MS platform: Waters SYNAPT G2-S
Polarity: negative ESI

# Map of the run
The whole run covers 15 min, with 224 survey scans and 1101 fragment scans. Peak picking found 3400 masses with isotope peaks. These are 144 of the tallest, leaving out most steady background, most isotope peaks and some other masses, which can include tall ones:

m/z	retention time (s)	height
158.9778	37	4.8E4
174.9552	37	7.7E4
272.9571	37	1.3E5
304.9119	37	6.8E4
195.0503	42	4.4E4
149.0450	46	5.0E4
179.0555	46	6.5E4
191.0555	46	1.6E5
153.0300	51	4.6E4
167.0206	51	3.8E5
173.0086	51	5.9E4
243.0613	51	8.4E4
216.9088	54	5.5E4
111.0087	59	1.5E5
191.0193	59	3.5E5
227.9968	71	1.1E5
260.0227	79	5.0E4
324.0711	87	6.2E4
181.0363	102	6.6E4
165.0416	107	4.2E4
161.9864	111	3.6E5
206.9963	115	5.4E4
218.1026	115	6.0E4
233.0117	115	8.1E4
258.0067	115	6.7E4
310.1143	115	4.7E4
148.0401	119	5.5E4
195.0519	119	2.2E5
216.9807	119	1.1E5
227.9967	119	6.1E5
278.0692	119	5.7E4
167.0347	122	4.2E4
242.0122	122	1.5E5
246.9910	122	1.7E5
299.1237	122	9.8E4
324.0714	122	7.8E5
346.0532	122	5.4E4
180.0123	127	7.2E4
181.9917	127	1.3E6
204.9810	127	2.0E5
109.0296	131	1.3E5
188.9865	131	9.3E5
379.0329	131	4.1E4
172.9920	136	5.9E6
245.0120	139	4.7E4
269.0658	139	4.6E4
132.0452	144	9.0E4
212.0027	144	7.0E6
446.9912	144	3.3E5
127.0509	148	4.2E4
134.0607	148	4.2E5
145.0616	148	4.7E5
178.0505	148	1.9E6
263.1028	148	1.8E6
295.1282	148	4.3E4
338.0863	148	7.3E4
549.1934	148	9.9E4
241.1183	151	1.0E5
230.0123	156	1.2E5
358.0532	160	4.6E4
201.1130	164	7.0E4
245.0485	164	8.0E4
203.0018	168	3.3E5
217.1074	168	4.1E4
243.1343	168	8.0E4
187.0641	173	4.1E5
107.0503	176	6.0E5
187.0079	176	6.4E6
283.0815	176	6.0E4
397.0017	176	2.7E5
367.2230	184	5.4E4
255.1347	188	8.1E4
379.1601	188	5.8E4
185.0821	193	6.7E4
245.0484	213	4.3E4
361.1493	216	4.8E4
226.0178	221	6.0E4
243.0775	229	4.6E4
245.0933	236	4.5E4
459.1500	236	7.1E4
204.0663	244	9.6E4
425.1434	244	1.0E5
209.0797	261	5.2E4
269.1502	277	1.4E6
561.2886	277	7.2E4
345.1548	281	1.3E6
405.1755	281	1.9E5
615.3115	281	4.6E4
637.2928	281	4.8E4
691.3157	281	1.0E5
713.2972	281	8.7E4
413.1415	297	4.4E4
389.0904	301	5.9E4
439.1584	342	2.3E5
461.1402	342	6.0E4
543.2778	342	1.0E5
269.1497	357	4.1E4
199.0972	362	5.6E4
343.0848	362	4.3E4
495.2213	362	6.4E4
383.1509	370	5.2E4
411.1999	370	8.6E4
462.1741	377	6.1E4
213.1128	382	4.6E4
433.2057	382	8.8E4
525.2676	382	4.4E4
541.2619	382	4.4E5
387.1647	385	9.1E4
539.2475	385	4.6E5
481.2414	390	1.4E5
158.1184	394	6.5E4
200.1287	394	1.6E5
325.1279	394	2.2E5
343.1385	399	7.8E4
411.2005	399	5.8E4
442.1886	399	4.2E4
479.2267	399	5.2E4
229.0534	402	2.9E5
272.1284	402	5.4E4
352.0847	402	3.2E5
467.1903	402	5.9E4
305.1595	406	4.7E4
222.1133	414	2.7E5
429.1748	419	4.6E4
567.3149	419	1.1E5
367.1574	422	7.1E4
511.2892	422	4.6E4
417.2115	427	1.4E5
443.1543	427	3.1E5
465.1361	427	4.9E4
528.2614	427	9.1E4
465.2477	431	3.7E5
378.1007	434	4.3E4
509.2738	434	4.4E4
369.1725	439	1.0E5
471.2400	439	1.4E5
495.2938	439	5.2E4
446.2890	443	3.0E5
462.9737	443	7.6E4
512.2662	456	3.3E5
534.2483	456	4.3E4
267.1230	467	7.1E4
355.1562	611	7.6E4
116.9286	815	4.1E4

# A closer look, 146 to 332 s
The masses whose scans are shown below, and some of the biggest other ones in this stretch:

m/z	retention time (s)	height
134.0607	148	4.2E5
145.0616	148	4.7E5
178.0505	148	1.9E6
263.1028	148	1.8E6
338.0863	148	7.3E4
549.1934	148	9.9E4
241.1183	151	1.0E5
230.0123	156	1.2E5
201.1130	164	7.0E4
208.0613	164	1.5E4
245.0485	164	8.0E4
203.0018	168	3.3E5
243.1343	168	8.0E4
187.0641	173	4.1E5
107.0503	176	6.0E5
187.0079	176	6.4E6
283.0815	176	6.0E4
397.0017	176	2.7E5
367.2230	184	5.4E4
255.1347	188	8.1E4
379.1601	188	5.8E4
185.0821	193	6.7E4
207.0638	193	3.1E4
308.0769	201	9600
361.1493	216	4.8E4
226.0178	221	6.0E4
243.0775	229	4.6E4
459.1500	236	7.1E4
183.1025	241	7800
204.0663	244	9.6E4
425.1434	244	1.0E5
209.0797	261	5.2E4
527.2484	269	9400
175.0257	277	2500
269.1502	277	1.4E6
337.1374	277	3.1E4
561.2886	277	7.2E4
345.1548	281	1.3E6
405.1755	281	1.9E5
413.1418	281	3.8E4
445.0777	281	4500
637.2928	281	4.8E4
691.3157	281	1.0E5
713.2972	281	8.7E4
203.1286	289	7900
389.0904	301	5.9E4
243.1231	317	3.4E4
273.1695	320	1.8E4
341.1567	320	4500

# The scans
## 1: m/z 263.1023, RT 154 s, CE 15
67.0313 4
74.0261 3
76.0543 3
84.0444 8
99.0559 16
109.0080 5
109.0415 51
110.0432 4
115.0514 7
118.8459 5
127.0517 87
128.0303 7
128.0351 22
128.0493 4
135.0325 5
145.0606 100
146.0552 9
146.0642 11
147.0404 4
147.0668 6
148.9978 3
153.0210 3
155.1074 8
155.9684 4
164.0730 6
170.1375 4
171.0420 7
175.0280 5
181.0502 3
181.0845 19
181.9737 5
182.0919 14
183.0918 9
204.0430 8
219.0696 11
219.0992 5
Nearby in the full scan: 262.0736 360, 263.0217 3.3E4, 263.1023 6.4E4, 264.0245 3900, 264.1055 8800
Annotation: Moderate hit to Phenylacetylglutamine, NC(=O)CCC(NC(=O)Cc1ccccc1)C(=O)O; C13H16N2O4 as [M-H]-. The formula is firmer than the structure. (Organic acids and derivatives / Carboxylic acids and derivatives).
Peaks:
  145.0606 C5H9N2O3-
  128.0351 C5H6NO3-
  127.0517 C5H7N2O2-
  109.0415 C5H5N2O-
  84.0444 C4H6NO-
  74.0261 C2H4NO2-

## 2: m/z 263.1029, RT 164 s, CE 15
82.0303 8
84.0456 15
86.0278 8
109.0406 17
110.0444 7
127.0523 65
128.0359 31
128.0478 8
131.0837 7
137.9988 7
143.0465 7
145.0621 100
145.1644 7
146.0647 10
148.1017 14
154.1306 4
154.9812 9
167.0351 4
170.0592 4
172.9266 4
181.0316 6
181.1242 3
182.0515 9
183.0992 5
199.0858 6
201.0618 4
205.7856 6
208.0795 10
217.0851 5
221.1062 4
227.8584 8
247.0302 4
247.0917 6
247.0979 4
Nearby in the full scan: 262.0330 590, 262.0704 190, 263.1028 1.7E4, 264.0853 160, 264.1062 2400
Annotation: Level 3: C13H16N2O4 | [M-H]- | Phenylacetylglutamine or isomer | NC(=O)CCC(NC(=O)Cc1ccccc1)C(=O)O. Compound class: Organic acids and derivatives / Carboxylic acids and derivatives.
Peaks:
  145.0621 C5H9N2O3-
  128.0359 C5H6NO3-
  127.0523 C5H7N2O2-
  109.0406 C5H5N2O-
  84.0456 C4H6NO-
  82.0303 C4H4NO-

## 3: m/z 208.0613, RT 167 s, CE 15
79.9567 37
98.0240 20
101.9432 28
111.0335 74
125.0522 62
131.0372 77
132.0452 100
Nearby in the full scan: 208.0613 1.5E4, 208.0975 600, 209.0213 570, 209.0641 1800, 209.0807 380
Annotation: Ion formula probably C10H10NO4-. Confidence 0.65.
Peaks:
  132.0452 C8H6NO-
  98.0240 C4H4NO2-

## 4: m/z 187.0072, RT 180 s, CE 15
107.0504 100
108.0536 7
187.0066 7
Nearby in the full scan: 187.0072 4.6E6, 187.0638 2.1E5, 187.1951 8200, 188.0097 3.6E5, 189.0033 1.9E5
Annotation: Composition C7H7O4S-; not identified further. Confidence 1.00. Class: Organic sulfuric acids and derivatives.
Peaks:
  187.0066 precursor
  107.0504 C7H7O-

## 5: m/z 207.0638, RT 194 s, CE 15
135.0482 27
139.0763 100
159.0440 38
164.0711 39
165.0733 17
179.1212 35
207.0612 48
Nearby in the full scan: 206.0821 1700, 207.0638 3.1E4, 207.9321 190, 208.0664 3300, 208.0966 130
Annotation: Composition C9H12NaO4-; not identified further. This ion alone may not settle the call. Confidence 0.98.
Peaks:
  159.0440 C8H8NaO2-
  139.0763 C8H11O2-

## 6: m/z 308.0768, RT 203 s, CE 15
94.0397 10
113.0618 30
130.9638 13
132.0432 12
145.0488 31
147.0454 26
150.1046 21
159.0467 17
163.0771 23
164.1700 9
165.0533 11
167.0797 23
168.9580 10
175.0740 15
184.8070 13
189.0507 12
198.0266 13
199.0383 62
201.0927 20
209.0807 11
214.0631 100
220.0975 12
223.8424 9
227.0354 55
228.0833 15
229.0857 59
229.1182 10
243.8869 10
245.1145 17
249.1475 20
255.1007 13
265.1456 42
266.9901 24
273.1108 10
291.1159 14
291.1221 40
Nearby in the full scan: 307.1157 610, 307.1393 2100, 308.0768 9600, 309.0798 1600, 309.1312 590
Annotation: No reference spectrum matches. Formula: undetermined. Precursor loses C6H8O6 to 132.0432.

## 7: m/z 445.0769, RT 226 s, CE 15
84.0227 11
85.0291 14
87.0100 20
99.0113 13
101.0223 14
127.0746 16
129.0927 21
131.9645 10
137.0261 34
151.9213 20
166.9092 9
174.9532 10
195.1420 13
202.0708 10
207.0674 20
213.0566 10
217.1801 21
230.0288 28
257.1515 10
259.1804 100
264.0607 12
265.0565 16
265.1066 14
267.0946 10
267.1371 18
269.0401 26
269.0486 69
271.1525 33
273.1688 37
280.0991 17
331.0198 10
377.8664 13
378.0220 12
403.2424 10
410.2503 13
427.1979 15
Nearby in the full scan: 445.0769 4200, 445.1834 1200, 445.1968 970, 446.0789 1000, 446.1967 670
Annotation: Composition C21H17O11-; not identified further. This scan alone may not settle the call. Some main peaks are unassigned, so the spectrum may be mixed.

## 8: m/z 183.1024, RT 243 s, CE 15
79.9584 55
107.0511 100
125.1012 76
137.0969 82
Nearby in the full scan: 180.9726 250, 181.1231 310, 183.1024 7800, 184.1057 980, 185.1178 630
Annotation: Composition C10H15O3-; not identified further. Confidence 0.98.
Peaks:
  137.0969 C9H13O-
  107.0511 C7H7O-

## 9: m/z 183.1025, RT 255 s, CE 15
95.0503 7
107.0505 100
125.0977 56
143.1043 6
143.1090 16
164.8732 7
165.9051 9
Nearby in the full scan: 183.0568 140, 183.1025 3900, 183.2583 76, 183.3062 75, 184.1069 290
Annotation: Composition C10H15O3-; not identified further. Confidence 0.95.
Peaks:
  125.0977 C8H13O-
  107.0505 C7H7O-
  95.0503 C6H7O-

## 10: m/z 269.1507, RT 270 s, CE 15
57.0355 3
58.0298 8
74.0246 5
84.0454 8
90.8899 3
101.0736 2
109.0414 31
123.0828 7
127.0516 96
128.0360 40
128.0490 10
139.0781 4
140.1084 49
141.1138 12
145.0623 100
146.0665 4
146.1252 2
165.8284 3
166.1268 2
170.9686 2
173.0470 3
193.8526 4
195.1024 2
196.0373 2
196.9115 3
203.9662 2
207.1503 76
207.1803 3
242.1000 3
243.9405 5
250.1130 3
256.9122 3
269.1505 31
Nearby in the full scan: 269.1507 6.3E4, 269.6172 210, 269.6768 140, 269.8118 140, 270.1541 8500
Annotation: Composition C13H21N2O4-; not identified further. Confidence 1.00. Class: Carboxylic acids and derivatives.
Peaks:
  269.1505 precursor
  207.1503 C12H19N2O-
  145.0623 C5H9N2O3-
  140.1084 C8H14NO-
  128.0360 C5H6NO3-
  127.0516 C5H7N2O2-
  123.0828 C8H11O-
  109.0414 C5H5N2O-
  84.0454 C4H6NO-
  74.0246 C2H4NO2-
  58.0298 C2H4NO-

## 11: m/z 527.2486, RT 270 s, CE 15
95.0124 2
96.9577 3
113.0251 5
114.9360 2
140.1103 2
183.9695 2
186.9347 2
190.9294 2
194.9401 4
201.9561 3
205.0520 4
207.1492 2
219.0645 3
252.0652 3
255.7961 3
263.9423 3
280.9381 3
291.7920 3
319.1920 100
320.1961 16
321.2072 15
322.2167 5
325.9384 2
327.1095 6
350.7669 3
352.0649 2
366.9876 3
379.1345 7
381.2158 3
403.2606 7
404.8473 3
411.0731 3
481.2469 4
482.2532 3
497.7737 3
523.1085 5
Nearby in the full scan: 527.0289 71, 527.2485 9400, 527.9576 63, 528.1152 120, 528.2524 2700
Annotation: Ion formula probably C26H39O11-. Confidence 0.59.
Peaks:
  481.2469 C25H37O9-
  327.1095 C15H19O8-
  321.2072 C19H29O4-
  319.1920 C19H27O4-
  113.0251 C5H5O3-

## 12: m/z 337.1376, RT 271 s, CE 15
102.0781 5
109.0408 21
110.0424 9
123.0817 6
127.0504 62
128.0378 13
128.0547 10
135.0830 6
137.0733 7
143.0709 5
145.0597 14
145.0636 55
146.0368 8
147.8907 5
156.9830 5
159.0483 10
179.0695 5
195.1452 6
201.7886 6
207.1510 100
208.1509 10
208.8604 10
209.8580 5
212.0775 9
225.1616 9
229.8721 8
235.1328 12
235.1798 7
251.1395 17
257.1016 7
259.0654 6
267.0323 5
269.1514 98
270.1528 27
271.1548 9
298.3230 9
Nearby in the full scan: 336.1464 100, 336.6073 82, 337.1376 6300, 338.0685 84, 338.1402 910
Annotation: Appears at about the same time as scan 10, and the two masses fit one molecule, C13H22N2O4, as [M-H]- there and [M-H+HCOONa]- here. So this ion is probably C14H22N2NaO6-.
Peaks:
  269.1514 C13H21N2O4-
  235.1328 C12H20NaO3-
  225.1616 C12H21N2O2-
  207.1510 C12H19N2O-
  179.0695 C8H12NaO3-
  145.0636 C8H10NaO-
  145.0597 C3H10N2NaO3-
  143.0709 C7H11O3-
  137.0733 C7H9N2O-
  135.0830 C9H11O-
  123.0817 C8H11O-
  109.0408 C5H5N2O-

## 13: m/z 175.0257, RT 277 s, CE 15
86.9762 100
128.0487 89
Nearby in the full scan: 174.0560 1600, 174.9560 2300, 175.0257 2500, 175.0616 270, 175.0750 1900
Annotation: Ion formula probably C6H7O6-. Possibly formed in the source. Some main peaks are unassigned, so the spectrum may be mixed. The spectrum may be mixed.

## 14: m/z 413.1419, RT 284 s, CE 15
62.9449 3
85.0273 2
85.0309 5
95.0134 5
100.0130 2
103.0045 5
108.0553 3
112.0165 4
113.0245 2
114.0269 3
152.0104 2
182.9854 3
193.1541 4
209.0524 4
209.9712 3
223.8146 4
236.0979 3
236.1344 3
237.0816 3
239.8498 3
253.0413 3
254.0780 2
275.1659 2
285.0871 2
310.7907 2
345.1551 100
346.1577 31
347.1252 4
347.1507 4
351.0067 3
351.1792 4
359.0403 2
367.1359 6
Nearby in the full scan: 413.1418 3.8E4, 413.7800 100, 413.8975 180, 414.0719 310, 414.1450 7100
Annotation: Composition C17H26NaO10-; not identified further. This ion alone may not settle the call. Confidence 0.97.
Peaks:
  367.1359 C16H24NaO8-
  103.0045 C3H3O4-
  95.0134 C5H3O2-
  85.0309 C4H5O2-

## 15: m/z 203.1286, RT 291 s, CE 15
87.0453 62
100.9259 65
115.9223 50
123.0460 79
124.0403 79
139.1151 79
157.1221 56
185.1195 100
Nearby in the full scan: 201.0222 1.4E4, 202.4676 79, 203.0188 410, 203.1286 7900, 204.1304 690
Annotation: Composition C10H19O4-; not identified further. Confidence 1.00.
Peaks:
  185.1195 C10H17O3-
  157.1221 C9H17O2-
  123.0460 C7H7O2-
  87.0453 C4H7O2-

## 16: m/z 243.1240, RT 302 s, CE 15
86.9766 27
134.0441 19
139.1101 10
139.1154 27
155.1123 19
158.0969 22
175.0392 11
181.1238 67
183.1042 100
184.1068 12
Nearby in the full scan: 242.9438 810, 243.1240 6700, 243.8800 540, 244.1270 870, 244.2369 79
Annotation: Composition C12H19O5-; not identified further. Confidence 0.92.
Peaks:
  183.1042 C10H15O3-
  181.1238 C11H17O2-

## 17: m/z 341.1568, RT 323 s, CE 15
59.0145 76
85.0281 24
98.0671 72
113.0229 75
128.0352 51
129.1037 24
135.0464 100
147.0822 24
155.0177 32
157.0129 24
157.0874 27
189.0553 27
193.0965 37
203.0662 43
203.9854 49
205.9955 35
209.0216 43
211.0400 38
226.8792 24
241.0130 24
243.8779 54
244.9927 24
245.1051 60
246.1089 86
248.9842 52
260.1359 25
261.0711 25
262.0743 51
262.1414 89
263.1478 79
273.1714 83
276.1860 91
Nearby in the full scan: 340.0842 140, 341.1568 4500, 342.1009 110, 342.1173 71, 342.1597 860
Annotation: Ion formula probably C15H26NaO7-. This ion alone may not settle the call.

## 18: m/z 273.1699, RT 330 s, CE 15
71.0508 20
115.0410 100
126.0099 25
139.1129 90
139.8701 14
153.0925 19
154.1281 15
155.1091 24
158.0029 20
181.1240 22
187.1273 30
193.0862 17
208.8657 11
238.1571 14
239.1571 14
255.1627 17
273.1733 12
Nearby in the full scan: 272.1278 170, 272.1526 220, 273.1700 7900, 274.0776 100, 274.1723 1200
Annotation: Composition C14H25O5-; not identified further. Confidence 0.94.
Peaks:
  273.1733 precursor
  255.1627 C14H23O4-
  193.0862 C11H13O3-
  181.1240 C11H17O2-
  155.1091 C9H15O2-
  153.0925 C9H13O2-
  139.1129 C9H15O-
  115.0410 C5H7O3-
  71.0508 C4H7O-

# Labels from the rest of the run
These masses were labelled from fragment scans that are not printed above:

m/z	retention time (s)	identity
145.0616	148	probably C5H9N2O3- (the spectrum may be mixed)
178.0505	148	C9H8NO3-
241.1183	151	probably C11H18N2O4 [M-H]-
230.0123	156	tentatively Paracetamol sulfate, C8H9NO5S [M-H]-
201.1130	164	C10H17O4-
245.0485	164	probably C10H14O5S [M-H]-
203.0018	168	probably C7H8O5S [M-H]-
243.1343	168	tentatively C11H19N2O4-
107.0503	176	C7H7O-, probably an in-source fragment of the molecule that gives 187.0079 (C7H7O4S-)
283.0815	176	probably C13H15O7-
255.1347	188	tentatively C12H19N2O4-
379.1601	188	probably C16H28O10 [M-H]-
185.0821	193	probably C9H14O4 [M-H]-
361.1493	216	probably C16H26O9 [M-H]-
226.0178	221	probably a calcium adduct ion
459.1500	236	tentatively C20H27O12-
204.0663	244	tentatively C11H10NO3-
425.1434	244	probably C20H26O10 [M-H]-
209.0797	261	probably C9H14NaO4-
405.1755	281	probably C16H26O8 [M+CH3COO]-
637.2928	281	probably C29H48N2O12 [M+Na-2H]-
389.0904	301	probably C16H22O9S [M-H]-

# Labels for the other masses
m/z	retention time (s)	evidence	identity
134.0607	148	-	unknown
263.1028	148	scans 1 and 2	tentatively Phenylacetylglutamine or an isomer, C13H16N2O4 [M-H]-
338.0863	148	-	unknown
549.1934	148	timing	probably [2M+Na-2H]- of the molecule that gives 263.1028 (tentatively Phenylacetylglutamine or an isomer)
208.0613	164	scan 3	tentatively C10H10NO4-
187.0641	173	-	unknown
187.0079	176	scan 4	C7H7O4S-
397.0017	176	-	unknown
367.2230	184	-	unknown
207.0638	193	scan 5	probably C9H12NaO4-
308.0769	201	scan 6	unknown
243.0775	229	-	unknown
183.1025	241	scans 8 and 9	C10H15O3-
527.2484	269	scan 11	tentatively C26H39O11-
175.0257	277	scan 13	tentatively C6H7O6- (the spectrum may be mixed)
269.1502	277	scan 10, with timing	probably [M-H]- of the molecule that gives 337.1374 (C13H22N2O4)
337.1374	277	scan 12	probably C13H22N2O4 [M-H+HCOONa]-
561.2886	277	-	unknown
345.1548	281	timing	probably [M-H]- of the molecule that gives 405.1755 (C16H26O8)
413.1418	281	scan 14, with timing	probably [M-H+HCOONa]- of the molecule that gives 405.1755 (C16H26O8)
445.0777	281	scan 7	probably C21H17O11- (the spectrum may be mixed)
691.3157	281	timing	probably [2M-H]- of the molecule that gives 405.1755 (C16H26O8)
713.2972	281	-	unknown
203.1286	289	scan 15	C10H19O4-
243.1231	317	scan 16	C12H19O5-
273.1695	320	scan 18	C14H25O5-
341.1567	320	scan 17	tentatively C15H26NaO7-

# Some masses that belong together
- At 148 s, 2 masses probably come from one molecule, tentatively Phenylacetylglutamine or an isomer (C13H16N2O4): 263.1028 [M-H]- and 549.1934 [2M+Na-2H]-.
- At 277 s, 2 masses probably come from one molecule, C13H22N2O4: 337.1374 [M-H+HCOONa]- and 269.1502 [M-H]-.
- At 281 s, 4 masses probably come from one molecule, C16H26O8: 405.1755 [M+CH3COO]-, 345.1548 [M-H]-, 413.1418 [M-H+HCOONa]- and 691.3157 [2M-H]-.